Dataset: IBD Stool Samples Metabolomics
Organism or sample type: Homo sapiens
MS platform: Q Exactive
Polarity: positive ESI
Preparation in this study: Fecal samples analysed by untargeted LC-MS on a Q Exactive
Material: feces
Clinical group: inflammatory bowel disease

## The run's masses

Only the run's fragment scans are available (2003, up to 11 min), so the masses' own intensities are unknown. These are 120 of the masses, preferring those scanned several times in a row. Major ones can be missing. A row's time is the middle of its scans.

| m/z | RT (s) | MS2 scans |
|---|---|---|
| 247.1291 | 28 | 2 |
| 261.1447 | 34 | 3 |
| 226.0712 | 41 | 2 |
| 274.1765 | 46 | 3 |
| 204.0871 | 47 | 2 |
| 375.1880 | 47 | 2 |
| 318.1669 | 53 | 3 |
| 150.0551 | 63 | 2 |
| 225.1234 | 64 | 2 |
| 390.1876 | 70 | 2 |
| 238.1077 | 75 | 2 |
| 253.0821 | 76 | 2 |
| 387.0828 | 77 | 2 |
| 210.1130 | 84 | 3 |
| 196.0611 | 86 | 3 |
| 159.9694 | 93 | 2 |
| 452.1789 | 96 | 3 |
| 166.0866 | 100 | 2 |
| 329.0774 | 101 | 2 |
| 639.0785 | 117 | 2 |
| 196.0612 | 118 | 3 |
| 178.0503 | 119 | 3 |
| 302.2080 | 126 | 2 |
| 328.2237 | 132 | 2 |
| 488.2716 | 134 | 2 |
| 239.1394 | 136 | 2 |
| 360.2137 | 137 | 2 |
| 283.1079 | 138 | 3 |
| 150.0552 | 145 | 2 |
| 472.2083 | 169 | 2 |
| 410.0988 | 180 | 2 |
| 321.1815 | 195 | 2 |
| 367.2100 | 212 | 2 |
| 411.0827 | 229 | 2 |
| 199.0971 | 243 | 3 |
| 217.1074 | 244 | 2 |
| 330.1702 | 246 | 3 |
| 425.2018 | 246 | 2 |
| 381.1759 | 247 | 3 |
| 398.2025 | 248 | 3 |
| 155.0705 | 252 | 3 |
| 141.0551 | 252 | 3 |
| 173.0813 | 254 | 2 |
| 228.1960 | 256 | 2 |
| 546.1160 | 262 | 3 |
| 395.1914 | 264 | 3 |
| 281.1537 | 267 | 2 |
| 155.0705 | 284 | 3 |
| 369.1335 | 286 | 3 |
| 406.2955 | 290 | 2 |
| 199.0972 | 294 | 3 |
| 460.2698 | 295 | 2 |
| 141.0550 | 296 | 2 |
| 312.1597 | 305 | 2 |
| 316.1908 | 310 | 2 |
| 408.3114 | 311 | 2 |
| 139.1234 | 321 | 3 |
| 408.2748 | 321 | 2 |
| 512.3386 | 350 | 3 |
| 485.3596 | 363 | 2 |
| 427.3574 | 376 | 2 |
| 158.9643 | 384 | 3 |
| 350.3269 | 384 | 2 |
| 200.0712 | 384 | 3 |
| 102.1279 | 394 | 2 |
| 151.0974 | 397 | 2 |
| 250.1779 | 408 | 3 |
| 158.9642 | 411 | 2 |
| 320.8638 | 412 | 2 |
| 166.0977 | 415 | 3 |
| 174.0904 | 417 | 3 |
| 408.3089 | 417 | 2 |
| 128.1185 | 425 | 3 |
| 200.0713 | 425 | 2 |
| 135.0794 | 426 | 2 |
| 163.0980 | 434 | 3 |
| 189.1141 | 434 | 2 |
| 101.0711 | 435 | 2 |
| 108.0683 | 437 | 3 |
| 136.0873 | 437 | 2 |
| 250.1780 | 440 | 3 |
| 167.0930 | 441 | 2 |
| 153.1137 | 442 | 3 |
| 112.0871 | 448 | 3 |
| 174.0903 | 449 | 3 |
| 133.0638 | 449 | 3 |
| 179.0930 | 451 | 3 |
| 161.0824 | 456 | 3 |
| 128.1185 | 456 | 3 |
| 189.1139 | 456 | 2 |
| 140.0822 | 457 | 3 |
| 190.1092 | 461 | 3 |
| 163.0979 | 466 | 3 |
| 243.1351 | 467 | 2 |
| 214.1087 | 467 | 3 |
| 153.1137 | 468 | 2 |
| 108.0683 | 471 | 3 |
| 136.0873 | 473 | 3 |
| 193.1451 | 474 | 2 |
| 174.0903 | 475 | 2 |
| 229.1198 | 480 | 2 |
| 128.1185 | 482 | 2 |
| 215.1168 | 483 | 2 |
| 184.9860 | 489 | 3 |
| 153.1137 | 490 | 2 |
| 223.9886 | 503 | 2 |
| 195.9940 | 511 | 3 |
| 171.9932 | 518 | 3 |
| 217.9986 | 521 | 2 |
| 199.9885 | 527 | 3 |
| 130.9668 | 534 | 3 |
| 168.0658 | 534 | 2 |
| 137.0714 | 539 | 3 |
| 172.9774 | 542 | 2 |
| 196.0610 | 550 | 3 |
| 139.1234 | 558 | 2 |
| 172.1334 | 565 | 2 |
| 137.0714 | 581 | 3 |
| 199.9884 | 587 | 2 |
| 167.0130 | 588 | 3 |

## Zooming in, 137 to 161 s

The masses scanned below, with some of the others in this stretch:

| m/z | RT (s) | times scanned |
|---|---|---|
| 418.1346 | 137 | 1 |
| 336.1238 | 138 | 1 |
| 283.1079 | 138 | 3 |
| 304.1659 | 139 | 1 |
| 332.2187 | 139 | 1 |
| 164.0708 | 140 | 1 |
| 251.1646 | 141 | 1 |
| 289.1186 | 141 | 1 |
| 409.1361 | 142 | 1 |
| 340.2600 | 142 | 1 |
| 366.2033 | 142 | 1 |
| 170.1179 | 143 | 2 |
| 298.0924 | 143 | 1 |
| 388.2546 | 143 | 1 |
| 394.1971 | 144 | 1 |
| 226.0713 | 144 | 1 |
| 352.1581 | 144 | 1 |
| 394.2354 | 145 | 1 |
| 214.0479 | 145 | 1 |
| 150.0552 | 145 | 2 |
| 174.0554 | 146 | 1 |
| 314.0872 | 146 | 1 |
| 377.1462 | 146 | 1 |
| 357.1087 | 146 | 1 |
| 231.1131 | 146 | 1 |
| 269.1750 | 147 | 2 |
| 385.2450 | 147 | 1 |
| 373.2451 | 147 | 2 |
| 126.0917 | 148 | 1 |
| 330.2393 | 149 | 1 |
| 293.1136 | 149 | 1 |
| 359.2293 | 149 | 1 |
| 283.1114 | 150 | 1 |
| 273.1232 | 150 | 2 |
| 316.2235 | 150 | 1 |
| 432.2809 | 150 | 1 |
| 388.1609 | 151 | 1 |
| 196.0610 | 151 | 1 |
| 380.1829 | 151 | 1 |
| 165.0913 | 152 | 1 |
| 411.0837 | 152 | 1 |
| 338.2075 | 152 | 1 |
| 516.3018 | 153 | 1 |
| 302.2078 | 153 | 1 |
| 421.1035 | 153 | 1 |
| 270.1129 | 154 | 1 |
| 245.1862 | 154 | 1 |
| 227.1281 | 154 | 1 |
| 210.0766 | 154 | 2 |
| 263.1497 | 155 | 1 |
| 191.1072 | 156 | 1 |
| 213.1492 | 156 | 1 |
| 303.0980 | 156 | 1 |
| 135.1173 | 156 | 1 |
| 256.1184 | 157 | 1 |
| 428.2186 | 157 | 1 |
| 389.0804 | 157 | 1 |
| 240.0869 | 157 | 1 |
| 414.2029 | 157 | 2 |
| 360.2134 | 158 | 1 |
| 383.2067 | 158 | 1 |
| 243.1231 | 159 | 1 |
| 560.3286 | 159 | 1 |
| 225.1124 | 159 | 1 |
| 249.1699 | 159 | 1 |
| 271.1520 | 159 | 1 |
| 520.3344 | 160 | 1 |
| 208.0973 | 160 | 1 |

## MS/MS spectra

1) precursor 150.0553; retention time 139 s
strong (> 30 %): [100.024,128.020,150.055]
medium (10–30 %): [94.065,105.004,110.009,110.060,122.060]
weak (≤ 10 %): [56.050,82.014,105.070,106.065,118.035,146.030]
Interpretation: The ion is C8H8NO2+. This scan alone may not settle the call.

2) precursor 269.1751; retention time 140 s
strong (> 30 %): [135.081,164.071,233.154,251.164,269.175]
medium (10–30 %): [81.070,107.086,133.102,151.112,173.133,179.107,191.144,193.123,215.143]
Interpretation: Ion C15H25O4+, likely [M+H]+ of C15H24O4; structure open. Estimated probability 0.89.
Peak formulas, by exact mass:
  269.175: C15H25O4+ precursor
  251.164: C15H23O3+ (H2O lost)
  233.154: C15H21O2+ (2 H2O lost)
  215.143: C15H19O+ (3 H2O lost)
  193.123: C12H17O2+ (C3H8O2 lost)
  191.144: C13H19O+ (C2H6O3 lost)
  179.107: C11H15O2+ (C4H10O2 lost)
  173.133: C13H17+
  151.112: C10H15O+ (C5H10O3 lost)
  135.081: C9H11O+ (C6H14O3 lost)
  133.102: C10H13+ (C5H12O4 lost)
  107.086: C8H11+ (C7H14O4 lost)
  81.070: C6H9+ (C9H16O4 lost)
Ranked candidates for C15H24O4 [M+H]+:
  10% Deoxydihydro-artemisinin, CC1CCC2C(C)C(O)OC3OC4(C)CCC1C32O4
  3% CC1CCC2C(C)COC3OC4(C)CCC1C32OO4
  87% other

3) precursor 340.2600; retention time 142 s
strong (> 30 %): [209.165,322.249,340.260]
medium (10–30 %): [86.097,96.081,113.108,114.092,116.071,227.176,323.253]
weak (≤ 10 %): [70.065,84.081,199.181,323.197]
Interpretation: Best ion formula, uncertain: C18H34N3O3+. Estimated probability 0.87.
Peak formulas, by exact mass:
  340.260: C18H34N3O3+ precursor
  322.249: C18H32N3O2+ (H2O lost)
  227.176: C12H23N2O2+ (C6H11NO lost)
  209.165: C12H21N2O+ (C6H13NO2 lost)
  199.181: C11H23N2O+ (C7H11NO2 lost)
  116.071: C5H10NO2+
  114.092: C6H12NO+
  113.108: C6H13N2+
  96.081: C6H10N+
  86.097: C5H12N+
  84.081: C5H10N+
  70.065: C4H8N+
Ranked candidates for C18H33N3O3 [M+H]+:
  38% O=C1CCCCCNC(=O)CCCCCNC(=O)CCCCCN1
  62% other

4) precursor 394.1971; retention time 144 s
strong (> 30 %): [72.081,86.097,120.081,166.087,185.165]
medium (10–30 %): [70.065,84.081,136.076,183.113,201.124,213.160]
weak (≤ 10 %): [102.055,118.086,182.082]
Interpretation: Ion C19H28N3O6+, likely [M+H]+ of C19H27N3O6; structure open. Estimated probability 0.99.
Peak formulas, by exact mass:
  213.160: C11H21N2O2+ (C8H7NO4 lost)
  201.124: C9H17N2O3+ (C10H11NO3 lost)
  185.165: C10H21N2O+
  183.113: C9H15N2O2+
  182.082: C9H12NO3+
  166.087: C9H12NO2+
  136.076: C8H10NO+
  120.081: C8H10N+
  118.086: C5H12NO2+
  102.055: C4H8NO2+
  86.097: C5H12N+
  84.081: C5H10N+
  72.081: C4H10N+
  70.065: C4H8N+
Ranked candidates for C19H27N3O6 [M+H]+:
  47% Val-Glu-Phe, CC(C)C(N)C(=O)NC(CCC(=O)O)C(=O)NC(Cc1ccccc1)C(=O)O
  18% Glu-Val-Phe, CC(C)C(NC(=O)C(N)CCC(=O)O)C(=O)NC(Cc1ccccc1)C(=O)O
  35% other

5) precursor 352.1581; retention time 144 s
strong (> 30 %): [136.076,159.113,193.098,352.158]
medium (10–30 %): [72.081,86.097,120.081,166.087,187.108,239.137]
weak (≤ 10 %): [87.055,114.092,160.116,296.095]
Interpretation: Low-mass fragments fit 166.087 C9H12NO2+, 159.113 C7H15N2O2+, 136.076 C8H10NO+, 120.081 C8H10N+, 114.092 C6H12NO+, 87.055 C3H7N2O+, 86.097 C5H12N+, 72.081 C4H10N+. Commonly read as 136.076 (tyrosine immonium), 120.081 (phenylalanine immonium), though other structures fit.

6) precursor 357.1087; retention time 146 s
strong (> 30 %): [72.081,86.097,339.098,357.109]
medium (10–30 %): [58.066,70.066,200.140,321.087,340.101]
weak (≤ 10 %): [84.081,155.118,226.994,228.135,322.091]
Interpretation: Ion C18H17N2O6+, likely [M+H]+ of C18H16N2O6; structure open. Estimated probability 0.80.
Peak formulas, by exact mass:
  357.109: C18H17N2O6+ precursor
  339.098: C18H15N2O5+ (H2O lost)
  321.087: C18H13N2O4+ (2 H2O lost)
  84.081: C5H10N+
  72.081: C4H10N+
  70.066: C4H8N+
  58.066: C3H8N+

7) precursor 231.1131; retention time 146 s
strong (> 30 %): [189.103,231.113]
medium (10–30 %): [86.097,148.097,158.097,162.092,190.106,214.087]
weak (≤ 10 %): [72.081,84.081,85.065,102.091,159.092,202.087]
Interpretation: Ion C13H15N2O2+, likely [M+H]+ of C13H14N2O2; structure open. Estimated probability 0.84.
Peak formulas, by exact mass:
  231.113: C13H15N2O2+ precursor
  214.087: C13H12NO2+ (NH3 lost)
  202.087: C12H12NO2+ (CH3N lost)
  189.103: C11H13N2O+ (C2H2O lost)
  162.092: C10H12NO+ (C3H3NO lost)
  159.092: C10H11N2+ (C3H4O2 lost)
  158.097: C11H12N+ (C2H3NO2 lost)
  85.065: C5H9O+ (C8H6N2O lost)
  84.081: C5H10N+ (C8H5NO2 lost)
  72.081: C4H10N+ (C9H5NO2 lost)
Ranked candidates for C13H14N2O2 [M+H]+:
  8% N-[2-(1H-indol-3-yl)ethyl]-2-oxopropanamide, CC(=O)C(=O)NCCc1c[nH]c2ccccc12
  5% CC(=O)N(C=O)CCc1c[nH]c2ccccc12 (in silico)
  4% COc1ccc2[nH]c3c(c2c1)CCN3C(C)=O
  4% N-(1H-indol-3-ylmethyl)-N-methyl-2-oxopropanamide, CC(=O)C(=O)N(C)Cc1c[nH]c2ccccc12
  79% other

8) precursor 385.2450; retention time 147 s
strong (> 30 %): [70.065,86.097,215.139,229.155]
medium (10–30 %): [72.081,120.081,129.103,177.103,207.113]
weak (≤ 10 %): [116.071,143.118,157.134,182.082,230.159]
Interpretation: Ion C18H33N4O5+, likely [M+H]+ of C18H32N4O5; structure open. Estimated probability 0.98. Class: Polypeptides.
Peak formulas, by exact mass:
  229.155: C11H21N2O3+ (C7H12N2O2 lost)
  215.139: C10H19N2O3+ (C8H14N2O2 lost)
  207.113: C11H15N2O2+ (C7H18N2O3 lost)
  182.082: C9H12NO3+
  177.103: C10H13N2O+
  157.134: C8H17N2O+
  143.118: C7H15N2O+
  129.103: C6H13N2O+
  120.081: C8H10N+
  116.071: C5H10NO2+
  86.097: C5H12N+
  72.081: C4H10N+
  70.065: C4H8N+

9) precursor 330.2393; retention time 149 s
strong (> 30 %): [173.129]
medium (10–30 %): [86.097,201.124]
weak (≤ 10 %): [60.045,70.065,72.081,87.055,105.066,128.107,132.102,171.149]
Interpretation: Ion C16H32N3O4+, likely [M+H]+ of C16H31N3O4; structure open. Estimated probability 0.97.
Peak formulas, by exact mass:
  201.124: C9H17N2O3+ (C7H15NO lost)
  173.129: C8H17N2O2+ (C8H15NO2 lost)
  128.107: C7H14NO+
  87.055: C3H7N2O+
  86.097: C5H12N+
  72.081: C4H10N+
  60.045: C2H6NO+

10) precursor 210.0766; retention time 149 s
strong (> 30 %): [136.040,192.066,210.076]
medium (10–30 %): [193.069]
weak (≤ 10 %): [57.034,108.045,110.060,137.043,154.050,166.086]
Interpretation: [M+H]+ of C10H11NO4; a weak lead is 2-hydroxy-5-(propanoylamino)benzoic acid, CCC(=O)Nc1ccc(O)c(C(=O)O)c1 or something close to it. Estimated probability 0.52. Class: Benzene and substituted derivatives.
Peak formulas, by exact mass:
  210.076: C10H12NO4+ precursor
  192.066: C10H10NO3+ (H2O lost)
  166.086: C9H12NO2+ (CO2 lost)
  154.050: C7H8NO3+ (C3H4O lost)
  136.040: C7H6NO2+ (C3H6O2 lost)
  108.045: C6H6NO+ (C4H6O3 lost)
  57.034: C3H5O+ (C7H7NO3 lost)
Ranked candidates for C10H11NO4 [M+H]+:
  44% 2-hydroxy-5-(propanoylamino)benzoic acid, CCC(=O)Nc1ccc(O)c(C(=O)O)c1
  5% 5-amino-2-hydroxy-3-propanoylbenzoic acid, CCC(=O)c1cc(N)cc(C(=O)O)c1O
  51% other

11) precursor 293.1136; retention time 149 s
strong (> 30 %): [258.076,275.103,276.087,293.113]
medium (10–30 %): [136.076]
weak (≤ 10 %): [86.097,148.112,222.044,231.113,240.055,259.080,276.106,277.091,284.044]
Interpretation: The ion is C14H17N2O5+. Estimated probability 0.99.
Peak formulas, by exact mass:
  293.113: C14H17N2O5+ precursor
  276.087: C14H14NO5+ (NH3 lost)
  275.103: C14H15N2O4+ (H2O lost)
  258.076: C14H12NO4+ (H2O + NH3 lost)
  231.113: C13H15N2O2+ (CH2O3 lost)
  148.112: C10H14N+ (C4H3NO5 lost)
  136.076: C8H10NO+ (C6H7NO4 lost)
  86.097: C5H12N+

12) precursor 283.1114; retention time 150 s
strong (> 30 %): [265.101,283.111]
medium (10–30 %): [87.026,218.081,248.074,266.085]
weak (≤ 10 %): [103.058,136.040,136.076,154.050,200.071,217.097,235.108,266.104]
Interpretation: Ion C13H19N2O3S+, likely [M+H]+ of C13H18N2O3S; structure open. Estimated probability 0.90. Class: Benzene and substituted derivatives.
Peak formulas, by exact mass:
  283.111: C13H19N2O3S+ precursor
  266.085: C13H16NO3S+ (NH3 lost)
  265.101: C13H17N2O2S+ (H2O lost)
  248.074: C13H14NO2S+ (H2O + NH3 lost)
  235.108: C12H15N2O3+ (CH4S lost)
  218.081: C12H12NO3+
  217.097: C12H13N2O2+
  200.071: C12H10NO2+
  154.050: C7H8NO3+ (C6H11NS lost)
  136.076: C8H10NO+ (C5H9NO2S lost)
  136.040: C7H6NO2+ (C6H13NOS lost)
  103.058: C5H11S+ (C8H8N2O3 lost)
  87.026: C4H7S+ (C9H12N2O3 lost)

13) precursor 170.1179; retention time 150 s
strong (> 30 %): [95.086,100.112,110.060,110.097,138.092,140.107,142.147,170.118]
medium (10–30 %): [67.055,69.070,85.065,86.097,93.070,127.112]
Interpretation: Ion C9H16NO2+, likely [M+H]+ of C9H15NO2; structure open. Estimated probability 0.80.
Peak formulas, by exact mass:
  170.118: C9H16NO2+ precursor
  140.107: C8H14NO+ (CH2O lost)
  138.092: C8H12NO+ (CH4O lost)
  127.112: C8H15O+ (HNCO lost)
  110.097: C7H12N+ (C2H4O2 lost)
  110.060: C6H8NO+ (C3H8O lost)
  100.112: C6H14N+ (C3H2O2 lost)
  95.086: C7H11+ (C2H5NO2 lost)
  93.070: C7H9+ (C2H7NO2 lost)
  86.097: C5H12N+ (C4H4O2 lost)
  85.065: C5H9O+ (C4H7NO lost)
  69.070: C5H9+ (C4H7NO2 lost)
  67.055: C5H7+ (C4H9NO2 lost)

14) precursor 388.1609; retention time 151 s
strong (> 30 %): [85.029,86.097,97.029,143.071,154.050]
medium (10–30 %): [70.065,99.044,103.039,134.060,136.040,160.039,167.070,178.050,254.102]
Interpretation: The ion is C17H26NO9+. Estimated probability 0.91. Class: Organooxygen compounds. This scan alone may not settle the call.
Peak formulas, by exact mass:
  254.102: C12H16NO5+ (C5H10O4 lost)
  178.050: C9H8NO3+
  167.070: C9H11O3+
  160.039: C9H6NO2+
  154.050: C7H8NO3+
  143.071: C7H11O3+
  103.039: C4H7O3+
  99.044: C5H7O2+
  97.029: C5H5O2+
  85.029: C4H5O2+

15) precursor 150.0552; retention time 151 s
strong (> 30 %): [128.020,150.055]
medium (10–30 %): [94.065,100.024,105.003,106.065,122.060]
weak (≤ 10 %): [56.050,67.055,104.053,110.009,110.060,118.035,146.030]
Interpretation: The ion is C8H8NO2+.

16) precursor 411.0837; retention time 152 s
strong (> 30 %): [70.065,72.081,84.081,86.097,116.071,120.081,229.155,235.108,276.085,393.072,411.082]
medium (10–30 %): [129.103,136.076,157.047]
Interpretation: Formula candidates: C12H21N4O8P2+, score 0.09. Low-mass fragments fit 136.076 C8H10NO+, 129.103 C6H13N2O+, 120.081 C8H10N+, 116.071 C5H10NO2+, 86.097 C5H12N+, 84.081 C5H10N+, 72.081 C4H10N+, 70.065 C4H8N+. Commonly read as 136.076 (tyrosine immonium), 120.081 (phenylalanine immonium), 86.097 (leucine or isoleucine immonium), though other structures fit.

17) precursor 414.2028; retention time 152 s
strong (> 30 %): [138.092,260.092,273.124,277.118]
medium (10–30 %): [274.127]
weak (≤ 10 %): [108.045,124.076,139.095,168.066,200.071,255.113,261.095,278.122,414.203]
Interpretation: Best ion formula, uncertain: C22H28N3O5+. This ion alone may not settle the call. Estimated probability 0.51.
Peak formulas, by exact mass:
  414.203: C22H28N3O5+ precursor
  277.118: C14H17N2O4+ (C8H11NO lost)
  273.124: C15H17N2O3+ (C7H11NO2 lost)
  260.092: C14H14NO4+ (C8H14N2O lost)
  255.113: C15H15N2O2+ (C7H13NO3 lost)
  200.071: C12H10NO2+
  168.066: C8H10NO3+
  138.092: C8H12NO+
  124.076: C7H10NO+

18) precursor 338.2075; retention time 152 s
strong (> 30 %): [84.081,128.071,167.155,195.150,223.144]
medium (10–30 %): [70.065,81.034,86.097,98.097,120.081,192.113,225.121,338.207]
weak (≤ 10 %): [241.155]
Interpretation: Ion C17H28N3O4+, likely [M+H]+ of C17H27N3O4; structure open. Estimated probability 0.91. Class: Carboxylic acids and derivatives.
Peak formulas, by exact mass:
  338.207: C17H28N3O4+ precursor
  241.155: C12H21N2O3+ (C5H7NO lost)
  223.144: C12H19N2O2+ (C5H9NO2 lost)
  195.150: C11H19N2O+ (C6H9NO3 lost)
  192.113: C10H14N3O+ (C7H14O3 lost)
  167.155: C10H19N2+ (C7H9NO4 lost)
  128.071: C6H10NO2+
  120.081: C8H10N+
  98.097: C6H12N+
  86.097: C5H12N+
  84.081: C5H10N+
  81.034: C5H5O+
  70.065: C4H8N+

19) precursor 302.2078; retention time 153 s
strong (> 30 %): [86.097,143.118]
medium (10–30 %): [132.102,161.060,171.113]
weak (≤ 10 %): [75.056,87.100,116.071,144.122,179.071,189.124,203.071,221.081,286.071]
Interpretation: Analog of ValylIsoleucine (CCC(C)C(NC(=O)C(N)C(C)C)C(=O)O); mass difference +71.0371, +C3H5NO. 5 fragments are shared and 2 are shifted. Ion C14H28N3O4+, neutral C14H27N3O4. Treat the relationship as a lead only.
Peak formulas, by exact mass:
  143.118: C7H15N2O+ (C7H13NO3 lost)
  132.102: C6H14NO2+ (C8H14N2O2 lost)
  116.071: C5H10NO2+ (C9H18N2O2 lost)
  86.097: C5H12N+

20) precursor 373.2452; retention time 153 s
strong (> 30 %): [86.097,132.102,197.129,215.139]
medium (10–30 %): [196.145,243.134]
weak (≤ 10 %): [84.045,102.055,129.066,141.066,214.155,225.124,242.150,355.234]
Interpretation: [M+H]+ of C17H32N4O5; a weak lead is Gln-Leu-Ile, CCC(C)C(NC(=O)C(CC(C)C)NC(=O)C(N)CCC(N)=O)C(=O)O or something close to it. Estimated probability 0.51. Class: Carboxylic acids and derivatives.
Peak formulas, by exact mass:
  355.234: C17H31N4O4+ (H2O lost)
  243.134: C11H19N2O4+ (C6H14N2O lost)
  242.150: C11H20N3O3+ (C6H13NO2 lost)
  225.124: C11H17N2O3+ (C6H16N2O2 lost)
  215.139: C10H19N2O3+ (C7H14N2O2 lost)
  214.155: C10H20N3O2+ (C7H13NO3 lost)
  197.129: C10H17N2O2+ (C7H16N2O3 lost)
  196.145: C10H18N3O+ (C7H15NO4 lost)
  141.066: C6H9N2O2+
  132.102: C6H14NO2+
  129.066: C5H9N2O2+
  102.055: C4H8NO2+
  86.097: C5H12N+
  84.045: C4H6NO+

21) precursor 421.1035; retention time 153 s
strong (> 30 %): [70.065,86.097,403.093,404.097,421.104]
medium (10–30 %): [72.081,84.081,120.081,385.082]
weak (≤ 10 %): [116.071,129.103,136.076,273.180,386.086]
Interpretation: [M+H]+ of C22H16N2O7; a weak lead is C.I. Disperse Blue 27, O=C1c2c(O)ccc(Nc3ccc(CCO)cc3)c2C(=O)c2c([N+](=O)[O-])ccc(O)c21 or something close to it. Estimated probability 0.70.
Peak formulas, by exact mass:
  421.104: C22H17N2O7+ precursor
  403.093: C22H15N2O6+ (H2O lost)
  385.082: C22H13N2O5+ (2 H2O lost)
  136.076: C8H10NO+
  120.081: C8H10N+
  70.065: C4H8N+
Ranked candidates for C22H16N2O7 [M+H]+:
  10% C.I. Disperse Blue 27, O=C1c2c(O)ccc(Nc3ccc(CCO)cc3)c2C(=O)c2c([N+](=O)[O-])ccc(O)c21
  90% other

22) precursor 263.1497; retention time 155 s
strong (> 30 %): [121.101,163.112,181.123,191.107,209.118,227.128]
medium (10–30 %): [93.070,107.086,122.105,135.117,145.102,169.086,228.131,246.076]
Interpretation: Ion C12H23O6+, likely [M+H]+ of C12H22O6; structure open. Estimated probability 0.99.
Peak formulas, by exact mass:
  227.128: C12H19O4+ (2 H2O lost)
  209.118: C12H17O3+ (3 H2O lost)
  191.107: C12H15O2+
  181.123: C11H17O2+
  169.086: C9H13O3+
  163.112: C11H15O+
  145.102: C11H13+
  135.117: C10H15+
  121.101: C9H13+
  107.086: C8H11+
  93.070: C7H9+

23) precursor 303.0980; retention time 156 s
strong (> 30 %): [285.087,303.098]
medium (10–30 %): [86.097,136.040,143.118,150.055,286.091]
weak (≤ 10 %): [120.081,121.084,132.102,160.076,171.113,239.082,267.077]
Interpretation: Ion C15H15N2O5+, likely [M+H]+ of C15H14N2O5; structure open. Estimated probability 0.76.
Peak formulas, by exact mass:
  303.098: C15H15N2O5+ precursor
  285.087: C15H13N2O4+ (H2O lost)
  267.077: C15H11N2O3+ (2 H2O lost)
  160.076: C10H10NO+ (C5H5NO4 lost)
  150.055: C8H8NO2+ (C7H7NO3 lost)
  136.040: C7H6NO2+ (C8H9NO3 lost)
  120.081: C8H10N+ (C7H5NO5 lost)

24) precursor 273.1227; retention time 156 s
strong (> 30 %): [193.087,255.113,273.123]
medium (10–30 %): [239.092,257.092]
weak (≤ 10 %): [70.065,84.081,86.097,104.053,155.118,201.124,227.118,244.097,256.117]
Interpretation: Best ion formula, uncertain: C15H17N2O3+. May be an in-source fragment. Estimated probability 0.66.
Peak formulas, by exact mass:
  273.123: C15H17N2O3+ precursor
  257.092: C14H13N2O3+ (CH4 lost)
  255.113: C15H15N2O2+ (H2O lost)
  244.097: C14H14NO3+ (CH3N lost)
  227.118: C14H15N2O+ (CH2O2 lost)
  193.087: C11H13O3+ (C4H4N2 lost)
  86.097: C5H12N+ (C10H5NO3 lost)
  84.081: C5H10N+ (C10H7NO3 lost)
  70.065: C4H8N+

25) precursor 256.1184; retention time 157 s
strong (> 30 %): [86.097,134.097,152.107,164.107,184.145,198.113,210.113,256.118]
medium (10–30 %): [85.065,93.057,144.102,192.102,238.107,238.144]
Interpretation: The ion is C12H18NO5+. Estimated probability 0.92. Class: Carboxylic acids and derivatives.
Peak formulas, by exact mass:
  256.118: C12H18NO5+ precursor
  238.107: C12H16NO4+ (H2O lost)
  210.113: C11H16NO3+ (CH2O2 lost)
  198.113: C10H16NO3+ (C2H2O2 lost)
  192.102: C11H14NO2+ (CH2O2 + H2O lost)
  164.107: C10H14NO+ (C2H4O4 lost)
  152.107: C9H14NO+ (C3H4O4 lost)
  144.102: C7H14NO2+ (C5H4O3 lost)
  134.097: C9H12N+ (C3H6O5 lost)
  93.057: C6H7N+•
  86.097: C5H12N+ (C7H6O5 lost)
  85.065: C5H9O+ (C7H9NO4 lost)

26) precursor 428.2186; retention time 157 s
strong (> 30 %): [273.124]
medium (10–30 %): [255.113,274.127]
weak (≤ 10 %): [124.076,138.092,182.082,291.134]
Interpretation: The ion is C23H30N3O5+. Estimated probability 0.97.
Peak formulas, by exact mass:
  291.134: C15H19N2O4+ (C8H11NO lost)
  273.124: C15H17N2O3+ (C8H13NO2 lost)
  255.113: C15H15N2O2+ (C8H15NO3 lost)
  182.082: C9H12NO3+

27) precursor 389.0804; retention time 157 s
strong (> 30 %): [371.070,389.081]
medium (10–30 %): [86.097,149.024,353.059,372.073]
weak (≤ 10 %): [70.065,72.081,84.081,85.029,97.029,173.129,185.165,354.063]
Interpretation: Formula candidates: C18H17N2O6S+, score 0.85. Top candidate: [M+H]+ of C18H16N2O6S. If C18H17N2O6S+: peaks explained: 371.070 C18H15N2O5S+, 353.059 C18H13N2O4S+, 149.024 C8H5O3+, 84.081 C5H10N+, 72.081 C4H10N+, 70.065 C4H8N+. Losses from the precursor: H2O to 371.070, 2 H2O to 353.059.

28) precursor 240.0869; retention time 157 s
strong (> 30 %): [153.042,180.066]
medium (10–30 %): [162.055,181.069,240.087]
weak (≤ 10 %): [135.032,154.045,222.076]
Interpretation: Ion C11H14NO5+, likely [M+H]+ of C11H13NO5; structure open. Estimated probability 1.00. Class: Carboxylic acids and derivatives.
Peak formulas, by exact mass:
  240.087: C11H14NO5+ precursor
  222.076: C11H12NO4+ (H2O lost)
  180.066: C9H10NO3+ (C2H4O2 lost)
  162.055: C9H8NO2+ (C2H6O3 lost)
  153.042: C7H7NO3+•
Ranked candidates for C11H13NO5 [M+H]+:
  20% COC(=O)C(C)Nc1cc(C(=O)O)ccc1O (in silico)
  80% other

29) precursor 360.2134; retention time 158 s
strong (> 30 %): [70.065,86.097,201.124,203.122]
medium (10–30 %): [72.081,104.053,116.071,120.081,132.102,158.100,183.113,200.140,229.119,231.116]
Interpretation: [M+H]+ of C16H29N3O6; a weak lead is Leu-Asp-Ile, CCC(C)C(NC(=O)C(CC(=O)O)NC(=O)C(N)CC(C)C)C(=O)O or something close to it. Estimated probability 0.51.
Peak formulas, by exact mass:
  229.119: C10H17N2O4+ (C6H13NO2 lost)
  201.124: C9H17N2O3+ (C7H13NO3 lost)
  200.140: C9H18N3O2+ (C7H12O4 lost)
  183.113: C9H15N2O2+ (C7H15NO4 lost)
  132.102: C6H14NO2+
  120.081: C8H10N+
  116.071: C5H10NO2+
  86.097: C5H12N+
  72.081: C4H10N+
  70.065: C4H8N+

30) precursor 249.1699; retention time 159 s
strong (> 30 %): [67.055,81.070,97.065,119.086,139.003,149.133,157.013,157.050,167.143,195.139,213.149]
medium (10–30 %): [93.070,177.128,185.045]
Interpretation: Best ion formula, uncertain: C12H25O5+. Estimated probability 0.83.
Peak formulas, by exact mass:
  213.149: C12H21O3+ (2 H2O lost)
  195.139: C12H19O2+ (3 H2O lost)
  177.128: C12H17O+
  167.143: C11H19O+
  149.133: C11H17+
  119.086: C9H11+
  97.065: C6H9O+
  93.070: C7H9+
  81.070: C6H9+
  67.055: C5H7+

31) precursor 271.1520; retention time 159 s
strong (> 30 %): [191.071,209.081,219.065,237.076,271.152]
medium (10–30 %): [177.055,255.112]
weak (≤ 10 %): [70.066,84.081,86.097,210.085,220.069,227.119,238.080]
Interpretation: Best ion formula, uncertain: C12H24NaO5+. This ion alone may not settle the call. Some main peaks are unassigned, so the spectrum may be mixed.

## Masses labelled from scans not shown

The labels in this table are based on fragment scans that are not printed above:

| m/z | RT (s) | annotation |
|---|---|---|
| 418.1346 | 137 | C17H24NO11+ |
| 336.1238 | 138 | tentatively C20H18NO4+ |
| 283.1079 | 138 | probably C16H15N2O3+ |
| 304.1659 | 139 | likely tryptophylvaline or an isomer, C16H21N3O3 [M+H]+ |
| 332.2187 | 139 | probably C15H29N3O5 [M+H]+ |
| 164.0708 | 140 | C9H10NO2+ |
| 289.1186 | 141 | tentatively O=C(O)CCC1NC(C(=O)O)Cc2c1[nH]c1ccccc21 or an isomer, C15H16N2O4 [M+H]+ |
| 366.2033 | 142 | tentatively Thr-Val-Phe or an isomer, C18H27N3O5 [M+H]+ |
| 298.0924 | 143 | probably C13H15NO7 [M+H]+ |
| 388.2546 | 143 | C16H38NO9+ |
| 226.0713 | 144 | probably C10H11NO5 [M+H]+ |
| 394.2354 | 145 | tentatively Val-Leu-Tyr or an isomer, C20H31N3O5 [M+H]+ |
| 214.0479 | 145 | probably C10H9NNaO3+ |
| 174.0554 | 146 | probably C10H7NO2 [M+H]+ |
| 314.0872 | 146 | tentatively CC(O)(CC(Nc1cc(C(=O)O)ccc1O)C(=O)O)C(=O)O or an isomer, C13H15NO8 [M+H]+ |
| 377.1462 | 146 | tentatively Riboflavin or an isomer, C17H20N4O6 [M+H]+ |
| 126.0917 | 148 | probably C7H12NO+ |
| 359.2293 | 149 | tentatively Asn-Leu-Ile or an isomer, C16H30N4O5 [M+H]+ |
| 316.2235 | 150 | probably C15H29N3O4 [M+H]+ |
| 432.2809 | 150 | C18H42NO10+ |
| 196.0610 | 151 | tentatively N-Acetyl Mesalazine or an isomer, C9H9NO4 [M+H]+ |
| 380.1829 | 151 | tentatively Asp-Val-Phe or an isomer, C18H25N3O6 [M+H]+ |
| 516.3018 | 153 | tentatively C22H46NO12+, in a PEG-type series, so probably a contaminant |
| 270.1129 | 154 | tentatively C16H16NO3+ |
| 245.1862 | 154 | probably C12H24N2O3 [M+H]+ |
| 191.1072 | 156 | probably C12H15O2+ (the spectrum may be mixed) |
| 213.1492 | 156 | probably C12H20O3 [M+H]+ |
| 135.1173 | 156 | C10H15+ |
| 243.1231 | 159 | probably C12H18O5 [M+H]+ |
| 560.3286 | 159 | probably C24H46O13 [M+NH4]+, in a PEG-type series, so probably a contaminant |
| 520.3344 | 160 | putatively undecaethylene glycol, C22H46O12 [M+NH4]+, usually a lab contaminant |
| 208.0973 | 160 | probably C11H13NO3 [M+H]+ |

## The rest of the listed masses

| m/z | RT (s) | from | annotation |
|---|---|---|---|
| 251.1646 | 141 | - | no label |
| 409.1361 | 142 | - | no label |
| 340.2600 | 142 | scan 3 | tentatively C18H34N3O3+ |
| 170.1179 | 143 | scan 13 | probably C9H15NO2 [M+H]+ |
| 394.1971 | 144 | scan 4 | probably C19H27N3O6 [M+H]+ |
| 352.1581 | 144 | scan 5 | no label |
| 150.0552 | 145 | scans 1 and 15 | probably C8H8NO2+ |
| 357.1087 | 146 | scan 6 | probably C18H16N2O6 [M+H]+ |
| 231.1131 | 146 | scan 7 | probably C13H14N2O2 [M+H]+ |
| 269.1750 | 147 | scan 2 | probably C15H24O4 [M+H]+ |
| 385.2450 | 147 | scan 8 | probably C18H32N4O5 [M+H]+ |
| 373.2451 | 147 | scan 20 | tentatively Gln-Leu-Ile or an isomer, C17H32N4O5 [M+H]+ |
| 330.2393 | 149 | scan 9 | probably C16H31N3O4 [M+H]+ |
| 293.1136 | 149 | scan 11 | C14H17N2O5+ |
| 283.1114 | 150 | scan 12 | probably C13H18N2O3S [M+H]+ |
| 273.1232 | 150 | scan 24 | tentatively C15H17N2O3+ |
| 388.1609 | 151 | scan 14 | probably C17H26NO9+ |
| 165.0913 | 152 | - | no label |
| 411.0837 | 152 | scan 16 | no label |
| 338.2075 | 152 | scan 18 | probably C17H27N3O4 [M+H]+ |
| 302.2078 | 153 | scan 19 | C14H28N3O4+ |
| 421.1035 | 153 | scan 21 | tentatively C.I. Disperse Blue 27 or an isomer, C22H16N2O7 [M+H]+ |
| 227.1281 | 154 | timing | probably [M+H-2H2O]+ of the molecule that gives 263.1497 (C12H22O6) |
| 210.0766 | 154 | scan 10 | tentatively 2-hydroxy-5-(propanoylamino)benzoic acid or an isomer, C10H11NO4 [M+H]+ |
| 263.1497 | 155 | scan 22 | probably C12H22O6 [M+H]+ |
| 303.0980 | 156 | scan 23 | probably C15H14N2O5 [M+H]+ |
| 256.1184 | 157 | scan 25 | C12H18NO5+ |
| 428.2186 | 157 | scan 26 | C23H30N3O5+ |
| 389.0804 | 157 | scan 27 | no label |
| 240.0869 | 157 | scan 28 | probably C11H13NO5 [M+H]+ |
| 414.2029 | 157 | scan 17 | tentatively C22H28N3O5+ |
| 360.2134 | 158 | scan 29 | tentatively Leu-Asp-Ile or an isomer, C16H29N3O6 [M+H]+ |
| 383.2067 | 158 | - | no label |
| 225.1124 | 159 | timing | probably [M+H-H2O]+ of the molecule that gives 243.1231 (C12H18O5) |
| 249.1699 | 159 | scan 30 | tentatively C12H25O5+ |
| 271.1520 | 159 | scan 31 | tentatively C12H24NaO5+ (the spectrum may be mixed) |

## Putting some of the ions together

- At 155 s, 2 masses probably come from one molecule, C12H22O6: 263.1497 [M+H]+ and 227.1281 [M+H-2H2O]+.
- At 159 s, 2 masses probably come from one molecule, C12H18O5: 243.1231 [M+H]+ and 225.1124 [M+H-H2O]+.